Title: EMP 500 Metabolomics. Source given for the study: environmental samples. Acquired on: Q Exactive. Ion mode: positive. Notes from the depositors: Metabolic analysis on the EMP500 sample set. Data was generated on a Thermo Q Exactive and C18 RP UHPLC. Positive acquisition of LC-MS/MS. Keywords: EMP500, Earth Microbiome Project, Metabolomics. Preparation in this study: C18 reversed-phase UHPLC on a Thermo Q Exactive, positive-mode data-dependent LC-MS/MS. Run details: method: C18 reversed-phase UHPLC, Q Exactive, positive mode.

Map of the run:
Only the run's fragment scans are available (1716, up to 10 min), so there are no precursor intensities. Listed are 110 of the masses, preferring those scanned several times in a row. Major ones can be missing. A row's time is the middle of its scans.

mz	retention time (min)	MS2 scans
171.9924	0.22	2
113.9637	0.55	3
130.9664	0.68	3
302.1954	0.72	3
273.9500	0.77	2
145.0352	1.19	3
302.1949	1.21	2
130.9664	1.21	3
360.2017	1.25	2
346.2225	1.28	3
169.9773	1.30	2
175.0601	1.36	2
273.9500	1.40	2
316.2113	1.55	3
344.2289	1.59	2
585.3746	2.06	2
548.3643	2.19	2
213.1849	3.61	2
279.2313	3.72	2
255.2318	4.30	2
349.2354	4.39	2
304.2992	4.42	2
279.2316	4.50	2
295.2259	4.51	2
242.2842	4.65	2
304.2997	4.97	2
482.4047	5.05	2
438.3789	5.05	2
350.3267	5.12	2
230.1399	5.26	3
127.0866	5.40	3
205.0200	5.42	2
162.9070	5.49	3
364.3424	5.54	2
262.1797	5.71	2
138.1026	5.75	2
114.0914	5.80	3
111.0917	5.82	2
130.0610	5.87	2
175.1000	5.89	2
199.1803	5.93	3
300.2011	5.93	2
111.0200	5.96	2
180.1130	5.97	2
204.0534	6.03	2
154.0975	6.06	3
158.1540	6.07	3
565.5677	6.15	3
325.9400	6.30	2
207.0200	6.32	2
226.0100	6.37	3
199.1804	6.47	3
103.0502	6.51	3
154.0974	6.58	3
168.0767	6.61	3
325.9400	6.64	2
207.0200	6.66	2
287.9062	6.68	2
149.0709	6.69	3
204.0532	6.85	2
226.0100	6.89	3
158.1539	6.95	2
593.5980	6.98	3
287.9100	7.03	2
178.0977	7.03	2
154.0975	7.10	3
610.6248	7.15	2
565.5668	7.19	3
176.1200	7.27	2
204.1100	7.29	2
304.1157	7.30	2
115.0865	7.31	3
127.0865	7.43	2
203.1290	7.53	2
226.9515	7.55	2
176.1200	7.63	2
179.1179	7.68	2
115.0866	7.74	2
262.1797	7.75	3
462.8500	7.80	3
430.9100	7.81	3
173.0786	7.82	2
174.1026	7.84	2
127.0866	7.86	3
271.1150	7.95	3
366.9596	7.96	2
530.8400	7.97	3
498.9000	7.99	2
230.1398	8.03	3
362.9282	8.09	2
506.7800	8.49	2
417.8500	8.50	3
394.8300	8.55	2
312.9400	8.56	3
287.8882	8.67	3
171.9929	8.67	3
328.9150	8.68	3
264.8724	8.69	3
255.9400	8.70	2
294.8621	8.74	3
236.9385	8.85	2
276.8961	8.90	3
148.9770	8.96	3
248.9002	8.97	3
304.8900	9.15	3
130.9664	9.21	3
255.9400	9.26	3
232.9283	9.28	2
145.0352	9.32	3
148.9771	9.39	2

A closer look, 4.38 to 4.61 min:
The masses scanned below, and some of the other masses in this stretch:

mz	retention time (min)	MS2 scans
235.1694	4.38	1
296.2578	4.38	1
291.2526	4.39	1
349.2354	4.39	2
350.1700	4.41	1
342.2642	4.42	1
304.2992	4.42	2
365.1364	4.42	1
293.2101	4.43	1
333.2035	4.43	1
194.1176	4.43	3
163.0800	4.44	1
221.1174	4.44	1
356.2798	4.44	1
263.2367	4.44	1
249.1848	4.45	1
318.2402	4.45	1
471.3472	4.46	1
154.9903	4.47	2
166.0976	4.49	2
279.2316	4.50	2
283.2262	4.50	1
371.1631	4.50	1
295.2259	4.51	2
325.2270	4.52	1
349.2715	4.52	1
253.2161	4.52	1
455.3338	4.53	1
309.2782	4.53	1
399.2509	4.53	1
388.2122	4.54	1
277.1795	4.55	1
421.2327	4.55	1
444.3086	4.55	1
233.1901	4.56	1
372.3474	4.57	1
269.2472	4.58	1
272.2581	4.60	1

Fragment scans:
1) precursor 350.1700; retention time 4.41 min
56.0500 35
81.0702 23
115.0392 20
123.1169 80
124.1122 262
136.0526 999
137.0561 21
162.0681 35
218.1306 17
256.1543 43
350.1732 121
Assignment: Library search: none. Candidate ion formulas, none certain: C17H24N3O5+, score 0.46. Fragments with one fitting formula: 124.1122 C8H14N+, 123.1169 C9H15+.

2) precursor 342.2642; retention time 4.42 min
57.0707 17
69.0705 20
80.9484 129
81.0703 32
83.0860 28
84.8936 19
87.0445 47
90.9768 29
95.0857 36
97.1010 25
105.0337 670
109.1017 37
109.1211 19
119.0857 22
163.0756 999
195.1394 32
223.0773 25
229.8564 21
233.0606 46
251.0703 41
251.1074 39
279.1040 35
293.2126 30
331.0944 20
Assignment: Ion C19H36NO4+, likely [M+NH4]+ of C19H32O4; structure open. This scan alone may not settle the call.
Peaks: 87.0445 = C4H7O2+; 105.0337 = C7H5O+; 163.0756 = C10H11O2+

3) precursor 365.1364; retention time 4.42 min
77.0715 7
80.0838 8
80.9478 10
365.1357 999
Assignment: Best ion formula, uncertain: C20H22NaO5+. This scan alone may not settle the call.

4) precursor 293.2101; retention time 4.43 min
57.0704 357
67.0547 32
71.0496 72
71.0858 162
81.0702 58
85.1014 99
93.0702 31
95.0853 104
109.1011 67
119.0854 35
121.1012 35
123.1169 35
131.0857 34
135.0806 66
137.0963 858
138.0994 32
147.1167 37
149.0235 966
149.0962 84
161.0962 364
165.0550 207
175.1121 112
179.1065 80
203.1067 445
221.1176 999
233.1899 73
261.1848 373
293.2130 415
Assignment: Best ion formula, uncertain: C18H29O3+.
Peaks: 57.0704 = C4H9+; 71.0496 = C4H7O+; 71.0858 = C5H11+; 81.0702 = C6H9+; 85.1014 = C6H13+; 95.0853 = C7H11+; 109.1011 = C8H13+; 135.0806 = C9H11O+; 137.0963 = C9H13O+; 149.0962 = C10H13O+; 161.0962 = C11H13O+; 165.0550 = C9H9O3+; 175.1121 = C12H15O+; 179.1065 = C11H15O2+; 221.1176 = C13H17O3+ loss of C5H12; 233.1899 = C16H25O+ loss of C2H4O2; 261.1848 = C17H25O2+ loss of CH4O; 293.2130 = C18H29O3+ precursor

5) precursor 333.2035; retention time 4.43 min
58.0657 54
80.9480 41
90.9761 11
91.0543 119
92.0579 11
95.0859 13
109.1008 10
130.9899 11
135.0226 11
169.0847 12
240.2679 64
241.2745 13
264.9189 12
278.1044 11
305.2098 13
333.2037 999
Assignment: Best ion formula, uncertain: C20H29O4+. This scan alone may not settle the call.

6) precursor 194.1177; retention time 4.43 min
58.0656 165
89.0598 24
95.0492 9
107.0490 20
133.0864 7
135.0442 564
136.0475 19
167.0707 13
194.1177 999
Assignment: Ion C11H16NO2+, likely [M]+ of C11H16NO2; structure open.
Peaks: 58.0656 = C3H8N+; 135.0442 = C8H7O2+ loss of C3H9N; 194.1177 = C11H16NO2+ precursor
Structure candidates for C11H16NO2 [M]+, most likely first: (4-carboxyphenyl)methyl-trimethylazanium, C[N+](C)(C)Cc1ccc(C(=O)O)cc1, p=0.57; (3-carboxyphenyl)methyl-trimethylazanium, C[N+](C)(C)Cc1cccc(C(=O)O)c1, p=0.06; not listed, p=0.37

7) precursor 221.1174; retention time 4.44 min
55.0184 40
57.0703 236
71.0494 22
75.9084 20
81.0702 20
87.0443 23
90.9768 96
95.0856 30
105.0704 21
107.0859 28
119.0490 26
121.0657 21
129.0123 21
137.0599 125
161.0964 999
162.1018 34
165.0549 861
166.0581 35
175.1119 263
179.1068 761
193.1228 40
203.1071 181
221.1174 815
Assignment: The ion is C13H17O3+.
Peaks: 55.0184 = C3H3O+; 57.0703 = C4H9+; 137.0599 = C8H9O2+ loss of C5H8O; 161.0964 = C11H13O+ loss of C2H4O2; 165.0549 = C9H9O3+ loss of C4H8; 175.1119 = C12H15O+ loss of CH2O2; 179.1068 = C11H15O2+ loss of C2H2O; 193.1228 = C12H17O2+ loss of CO; 203.1071 = C13H15O2+ loss of H2O; 221.1174 = C13H17O3+ precursor

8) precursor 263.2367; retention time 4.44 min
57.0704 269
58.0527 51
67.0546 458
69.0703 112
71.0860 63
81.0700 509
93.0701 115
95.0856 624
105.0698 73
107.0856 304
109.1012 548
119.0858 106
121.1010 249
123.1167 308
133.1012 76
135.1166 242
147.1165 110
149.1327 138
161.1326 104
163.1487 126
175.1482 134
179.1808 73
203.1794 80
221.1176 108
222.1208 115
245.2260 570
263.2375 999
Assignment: The ion is C18H31O+.
Peaks: 57.0704 = C4H9+; 67.0546 = C5H7+; 69.0703 = C5H9+; 71.0860 = C5H11+; 81.0700 = C6H9+; 93.0701 = C7H9+; 95.0856 = C7H11+; 105.0698 = C8H9+; 107.0856 = C8H11+; 109.1012 = C8H13+; 119.0858 = C9H11+; 121.1010 = C9H13+; 123.1167 = C9H15+; 133.1012 = C10H13+; 135.1166 = C10H15+; 147.1165 = C11H15+; 149.1327 = C11H17+; 161.1326 = C12H17+; 163.1487 = C12H19+; 175.1482 = C13H19+ loss of C5H12O; 203.1794 = C15H23+ loss of C3H8O; 245.2260 = C18H29+ loss of H2O; 263.2375 = C18H31O+ precursor

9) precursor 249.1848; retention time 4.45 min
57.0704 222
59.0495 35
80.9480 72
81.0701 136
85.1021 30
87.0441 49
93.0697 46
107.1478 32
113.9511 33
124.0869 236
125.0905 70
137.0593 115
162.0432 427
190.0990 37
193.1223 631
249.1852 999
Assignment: [M+H]+ of C16H24O2; best candidate, uncertain: 3',5'-Bis(tert-butyl)-4'-hydroxyacetophenone, CC(=O)c1cc(C(C)(C)C)c(O)c(C(C)(C)C)c1.
Peaks: 57.0704 = C4H9+; 59.0495 = C3H7O+; 81.0701 = C6H9+; 85.1021 = C6H13+; 87.0441 = C4H7O2+; 93.0697 = C7H9+; 137.0593 = C8H9O2+; 193.1223 = C12H17O2+ loss of C4H8; 249.1852 = C16H25O2+ precursor
Structure candidates for C16H24O2 [M+H]+, most likely first: 3',5'-Bis(tert-butyl)-4'-hydroxyacetophenone, CC(=O)c1cc(C(C)(C)C)c(O)c(C(C)(C)C)c1, p=0.68; methyl 3,5-ditert-butylbenzoate, COC(=O)c1cc(C(C)(C)C)cc(C(C)(C)C)c1, p=0.06; 3,5-ditert-butyl-2-methoxybenzaldehyde, COc1c(C=O)cc(C(C)(C)C)cc1C(C)(C)C, p=0.04; not listed, p=0.22

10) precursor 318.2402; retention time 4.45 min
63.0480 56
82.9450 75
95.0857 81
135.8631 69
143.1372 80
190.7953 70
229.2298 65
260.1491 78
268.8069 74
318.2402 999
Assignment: The ion is C18H33NNaO2+. This ion alone may not settle the call.

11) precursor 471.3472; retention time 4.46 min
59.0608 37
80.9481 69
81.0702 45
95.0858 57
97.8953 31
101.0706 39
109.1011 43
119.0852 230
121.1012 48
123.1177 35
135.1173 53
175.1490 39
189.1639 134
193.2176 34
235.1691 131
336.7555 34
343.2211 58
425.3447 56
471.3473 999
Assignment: [M+H]+ of C30H46O4; a weak lead is enoxolone, CC1(C(=O)O)CCC2(C)CCC3(C)C(=CC(=O)C4C5(C)CCC(O)C(C)(C)C5CCC43C)C2C1 or something close to it.
Peaks: 81.0702 = C6H9+; 95.0858 = C7H11+; 109.1011 = C8H13+; 119.0852 = C9H11+; 121.1012 = C9H13+; 123.1177 = C9H15+; 135.1173 = C10H15+; 175.1490 = C13H19+; 189.1639 = C14H21+; 235.1691 = C15H23O2+; 471.3473 = C30H47O4+ precursor
Structure candidates for C30H46O4 [M+H]+, most likely first: enoxolone, CC1(C(=O)O)CCC2(C)CCC3(C)C(=CC(=O)C4C5(C)CCC(O)C(C)(C)C5CCC43C)C2C1, p=0.45; 11-Keto-beta-boswellic acid, CC1CCC2(C)CCC3(C)C(=CC(=O)C4C5(C)CCC(O)C(C)(C(=O)O)C5CCC43C)C2C1C, p=0.07; Obtusilin, CC1CCC2(C(=O)O)CCC3(C)C(=CC(=O)C4C5(C)CCC(O)C(C)(C)C5CCC43C)C2C1C, p=0.06; COC(=O)C1CCC2(C)CCC3(C)C(=CC(=O)C4C5(C)CCC(O)C(C)(C)C5CCC43C)C2C1, p=0.04; CC1(C=O)CCC2(C(=O)O)CCC3(C)C(=CCC4C5(C)CCC(O)C(C)(C)C5CCC43C)C2C1, p=0.03; not listed, p=0.35

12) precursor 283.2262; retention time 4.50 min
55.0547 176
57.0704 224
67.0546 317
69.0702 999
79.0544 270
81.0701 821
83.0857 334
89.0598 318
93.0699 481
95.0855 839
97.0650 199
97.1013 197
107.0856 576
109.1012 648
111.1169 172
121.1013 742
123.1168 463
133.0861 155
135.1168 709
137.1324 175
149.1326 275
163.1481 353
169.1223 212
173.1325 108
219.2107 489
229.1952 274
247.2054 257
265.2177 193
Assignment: Ion C17H31O3+, likely [M+H]+ of C17H30O3; structure open.
Peaks: 55.0547 = C4H7+; 57.0704 = C4H9+; 67.0546 = C5H7+; 69.0702 = C5H9+; 79.0544 = C6H7+; 81.0701 = C6H9+; 83.0857 = C6H11+; 93.0699 = C7H9+; 95.0855 = C7H11+; 97.0650 = C6H9O+; 97.1013 = C7H13+; 107.0856 = C8H11+; 109.1012 = C8H13+; 111.1169 = C8H15+; 121.1013 = C9H13+; 123.1168 = C9H15+; 135.1168 = C10H15+; 137.1324 = C10H17+; 149.1326 = C11H17+; 163.1481 = C12H19+; 169.1223 = C10H17O2+; 219.2107 = C16H27+ loss of CH2O2 + H2O; 229.1952 = C17H25+ loss of 3 H2O; 247.2054 = C17H27O+ loss of 2 H2O; 265.2177 = C17H29O2+ loss of H2O

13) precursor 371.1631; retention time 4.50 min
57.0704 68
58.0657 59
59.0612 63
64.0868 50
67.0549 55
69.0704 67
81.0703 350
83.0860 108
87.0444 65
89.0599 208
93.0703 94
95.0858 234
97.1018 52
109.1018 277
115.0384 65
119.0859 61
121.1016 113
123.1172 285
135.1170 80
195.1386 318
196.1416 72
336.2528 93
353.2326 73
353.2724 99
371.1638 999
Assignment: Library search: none. Candidate ion formulas, none certain: C17H27N2O5S+, score 0.15. Fragments with one fitting formula: 135.1170 C10H15+, 123.1172 C9H15+, 121.1016 C9H13+, 119.0859 C9H11+, 115.0384 C5H7O3+, 109.1018 C8H13+, 97.1018 C7H13+, 95.0858 C7H11+, 93.0703 C7H9+, 89.0599 C4H9O2+, 87.0444 C4H7O2+, 83.0860 C6H11+, 81.0703 C6H9+, 69.0704 C5H9+, 67.0549 C5H7+, 59.0612 C2H7N2+, 58.0657 C3H8N+, 57.0704 C4H9+.

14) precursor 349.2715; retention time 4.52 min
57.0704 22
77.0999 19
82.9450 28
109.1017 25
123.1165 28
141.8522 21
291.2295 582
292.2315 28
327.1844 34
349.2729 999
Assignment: Best ion formula, uncertain: C20H38NaO3+. This scan alone may not settle the call.
Peaks: 109.1017 = C8H13+; 123.1165 = C9H15+; 291.2295 = C17H32NaO2+ loss of C3H6O; 349.2729 = C20H38NaO3+ precursor

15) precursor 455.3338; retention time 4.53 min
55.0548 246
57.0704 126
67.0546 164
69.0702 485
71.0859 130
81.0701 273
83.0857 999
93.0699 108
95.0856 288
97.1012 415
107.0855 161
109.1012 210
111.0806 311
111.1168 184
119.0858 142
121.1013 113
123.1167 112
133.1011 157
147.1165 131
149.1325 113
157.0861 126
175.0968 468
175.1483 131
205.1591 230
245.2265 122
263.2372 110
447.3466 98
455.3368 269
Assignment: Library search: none. Candidate ion formulas, none certain: C26H47O6+, score 0.33. Fragments with one fitting formula: 149.1325 C11H17+, 147.1165 C11H15+, 133.1011 C10H13+, 123.1167 C9H15+, 121.1013 C9H13+, 119.0858 C9H11+, 111.1168 C8H15+, 109.1012 C8H13+, 107.0855 C8H11+, 97.1012 C7H13+, 95.0856 C7H11+, 93.0699 C7H9+, 83.0857 C6H11+, 81.0701 C6H9+, 71.0859 C5H11+, 69.0702 C5H9+, 67.0546 C5H7+, 57.0704 C4H9+, 55.0548 C4H7+.

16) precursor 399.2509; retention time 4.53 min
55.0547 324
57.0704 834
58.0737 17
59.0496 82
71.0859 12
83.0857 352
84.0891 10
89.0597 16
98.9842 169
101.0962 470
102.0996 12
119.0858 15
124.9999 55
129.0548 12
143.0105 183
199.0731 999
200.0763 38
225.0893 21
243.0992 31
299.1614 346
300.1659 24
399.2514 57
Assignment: C18H39O7P, seen as [M+H]+; assigned to Tri(butoxyethyl)phosphate, CCCCOCCOP(=O)(OCCOCCCC)OCCOCCCC. Class: Organic phosphoric acids and derivatives.
Peaks: 55.0547 = C4H7+; 57.0704 = C4H9+ from *CCCC; 59.0496 = C3H7O+; 83.0857 = C6H11+; 98.9842 = H4O4P+; 101.0962 = C6H13O+ from *CCOCCCC; 124.9999 = C2H6O4P+; 143.0105 = C2H8O5P+; 199.0731 = C6H16O5P+; 299.1614 = C12H28O6P+ from *OP(=O)(OCCOCCCC)OCCOCCCC; 399.2514 = C18H40O7P+ precursor
Structure candidates for C18H39O7P [M+H]+, most likely first: Tri(butoxyethyl)phosphate, CCCCOCCOP(=O)(OCCOCCCC)OCCOCCCC, p=0.97; not listed, p=0.03

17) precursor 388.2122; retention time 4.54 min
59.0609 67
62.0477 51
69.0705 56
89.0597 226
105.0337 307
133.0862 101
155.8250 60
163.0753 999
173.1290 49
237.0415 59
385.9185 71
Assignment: Best ion formula, uncertain: C22H30NO5+.
Peaks: 69.0705 = C5H9+; 105.0337 = C7H5O+; 163.0753 = C10H11O2+

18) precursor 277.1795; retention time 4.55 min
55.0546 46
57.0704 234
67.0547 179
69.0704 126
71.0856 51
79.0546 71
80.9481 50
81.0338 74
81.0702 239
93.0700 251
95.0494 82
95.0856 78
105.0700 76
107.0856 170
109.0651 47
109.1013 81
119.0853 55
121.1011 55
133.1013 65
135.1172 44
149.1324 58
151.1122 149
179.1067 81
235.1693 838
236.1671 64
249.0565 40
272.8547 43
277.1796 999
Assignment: The ion is C17H25O3+.
Peaks: 55.0546 = C4H7+; 57.0704 = C4H9+; 67.0547 = C5H7+; 69.0704 = C5H9+; 71.0856 = C5H11+; 79.0546 = C6H7+; 81.0338 = C5H5O+; 81.0702 = C6H9+; 93.0700 = C7H9+; 95.0494 = C6H7O+; 95.0856 = C7H11+; 105.0700 = C8H9+; 107.0856 = C8H11+; 109.0651 = C7H9O+; 109.1013 = C8H13+; 119.0853 = C9H11+; 121.1011 = C9H13+; 133.1013 = C10H13+; 135.1172 = C10H15+; 149.1324 = C11H17+; 151.1122 = C10H15O+; 179.1067 = C11H15O2+ loss of C6H10O; 235.1693 = C15H23O2+ loss of C2H2O; 277.1796 = C17H25O3+ precursor

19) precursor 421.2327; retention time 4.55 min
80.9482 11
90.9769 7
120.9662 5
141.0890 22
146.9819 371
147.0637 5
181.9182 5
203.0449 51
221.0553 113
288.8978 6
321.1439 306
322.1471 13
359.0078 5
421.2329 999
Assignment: Comes out with scan 16, and the two masses fit one molecule, C18H39O7P, as [M+H]+ there and [M+Na]+ here. That would make the ion C18H39NaO7P+.
Peaks: 141.0890 = C6H14NaO2+; 146.9819 = C2H5NaO4P+; 203.0449 = C6H13NaO4P+; 221.0553 = C6H15NaO5P+; 321.1439 = C12H27NaO6P+; 421.2329 = C18H39NaO7P+ precursor
Structure candidates for C18H39O7P [M+Na]+, most likely first: Tri(butoxyethyl)phosphate, CCCCOCCOP(=O)(OCCOCCCC)OCCOCCCC, p=0.17; not listed, p=0.83

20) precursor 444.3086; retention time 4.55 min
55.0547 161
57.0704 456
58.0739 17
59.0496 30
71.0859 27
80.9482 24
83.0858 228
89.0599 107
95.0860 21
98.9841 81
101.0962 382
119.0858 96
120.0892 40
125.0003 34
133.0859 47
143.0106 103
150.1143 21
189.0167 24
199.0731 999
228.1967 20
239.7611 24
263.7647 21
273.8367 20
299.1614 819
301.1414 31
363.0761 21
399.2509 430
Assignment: Ion C20H47NO7P+, likely [M+NH4]+ of C20H43O7P; structure open.
Peaks: 55.0547 = C4H7+; 57.0704 = C4H9+; 83.0858 = C6H11+; 89.0599 = C4H9O2+; 98.9841 = H4O4P+; 101.0962 = C6H13O+; 119.0858 = C9H11+; 133.0859 = C6H13O3+; 143.0106 = C2H8O5P+; 199.0731 = C6H16O5P+; 299.1614 = C12H28O6P+; 399.2509 = C18H40O7P+ loss of C2H7N

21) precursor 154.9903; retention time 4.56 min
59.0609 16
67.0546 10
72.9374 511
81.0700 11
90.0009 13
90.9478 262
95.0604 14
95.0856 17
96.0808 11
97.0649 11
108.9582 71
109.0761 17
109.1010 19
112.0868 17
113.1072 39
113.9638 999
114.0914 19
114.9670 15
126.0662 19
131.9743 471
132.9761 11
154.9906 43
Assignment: Reads as inorganic or metal-containing ion.

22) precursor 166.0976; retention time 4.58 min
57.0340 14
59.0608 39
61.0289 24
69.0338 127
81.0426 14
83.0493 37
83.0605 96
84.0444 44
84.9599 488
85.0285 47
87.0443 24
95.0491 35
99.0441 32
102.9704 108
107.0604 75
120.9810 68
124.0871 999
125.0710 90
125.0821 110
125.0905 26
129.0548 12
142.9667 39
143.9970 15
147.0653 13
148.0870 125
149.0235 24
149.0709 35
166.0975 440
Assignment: Ion C8H12N3O+, likely [M+H]+ of C8H11N3O; structure open.
Peaks: 69.0338 = C4H5O+ loss of C4H7N3; 83.0605 = C4H7N2+ loss of C4H5NO; 84.0444 = C4H6NO+ loss of C4H6N2; 107.0604 = C6H7N2+ loss of C2H5NO; 124.0871 = C6H10N3+ loss of C2H2O; 125.0710 = C6H9N2O+ loss of C2H3N; 148.0870 = C8H10N3+ loss of H2O; 166.0975 = C8H12N3O+ precursor

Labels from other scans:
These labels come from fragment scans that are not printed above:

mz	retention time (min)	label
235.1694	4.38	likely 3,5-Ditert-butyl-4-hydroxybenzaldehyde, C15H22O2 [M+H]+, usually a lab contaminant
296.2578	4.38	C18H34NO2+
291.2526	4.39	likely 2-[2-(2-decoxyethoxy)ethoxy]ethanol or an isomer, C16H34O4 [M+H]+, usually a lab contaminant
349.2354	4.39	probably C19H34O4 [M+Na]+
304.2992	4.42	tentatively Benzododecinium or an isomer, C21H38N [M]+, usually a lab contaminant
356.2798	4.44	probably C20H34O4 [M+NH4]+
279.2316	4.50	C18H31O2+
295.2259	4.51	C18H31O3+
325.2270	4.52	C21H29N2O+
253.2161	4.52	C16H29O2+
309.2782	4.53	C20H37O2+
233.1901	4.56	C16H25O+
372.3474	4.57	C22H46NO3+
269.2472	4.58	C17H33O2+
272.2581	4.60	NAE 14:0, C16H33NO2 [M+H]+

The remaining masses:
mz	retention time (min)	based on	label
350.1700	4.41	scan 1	unknown
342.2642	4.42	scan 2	probably C19H32O4 [M+NH4]+
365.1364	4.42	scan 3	tentatively C20H22NaO5+
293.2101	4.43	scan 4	tentatively C18H29O3+
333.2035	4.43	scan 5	tentatively C20H29O4+
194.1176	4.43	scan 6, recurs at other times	probably C11H16NO2 [M]+ (perhaps background, or a peak's tail)
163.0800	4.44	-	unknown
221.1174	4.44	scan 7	C13H17O3+
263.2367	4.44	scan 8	C18H31O+
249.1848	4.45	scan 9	tentatively 3',5'-Bis(tert-butyl)-4'-hydroxyacetophenone, C16H24O2 [M+H]+, usually a lab contaminant
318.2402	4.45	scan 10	probably C18H33NNaO2+
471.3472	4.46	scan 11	tentatively enoxolone or an isomer, C30H46O4 [M+H]+
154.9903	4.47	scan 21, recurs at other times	probably an inorganic or metal-containing ion (perhaps background, or a peak's tail)
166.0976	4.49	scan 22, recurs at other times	probably C8H11N3O [M+H]+ (perhaps background, or a peak's tail)
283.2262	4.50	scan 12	probably C17H30O3 [M+H]+
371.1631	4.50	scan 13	unknown
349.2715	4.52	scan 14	tentatively C20H38NaO3+
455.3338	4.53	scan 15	unknown
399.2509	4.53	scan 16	Tri(butoxyethyl)phosphate, C18H39O7P [M+H]+, usually a lab contaminant
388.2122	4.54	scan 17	tentatively C22H30NO5+
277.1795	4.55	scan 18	C17H25O3+
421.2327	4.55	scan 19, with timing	probably [M+Na]+ of the molecule that gives 399.2509 (Tri(butoxyethyl)phosphate), usually a lab contaminant
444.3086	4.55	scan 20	probably C20H43O7P [M+NH4]+

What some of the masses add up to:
- At 4.53 min, 2 masses probably come from one molecule, Tri(butoxyethyl)phosphate (C18H39O7P), usually a lab contaminant: 399.2509 [M+H]+ and 421.2327 [M+Na]+.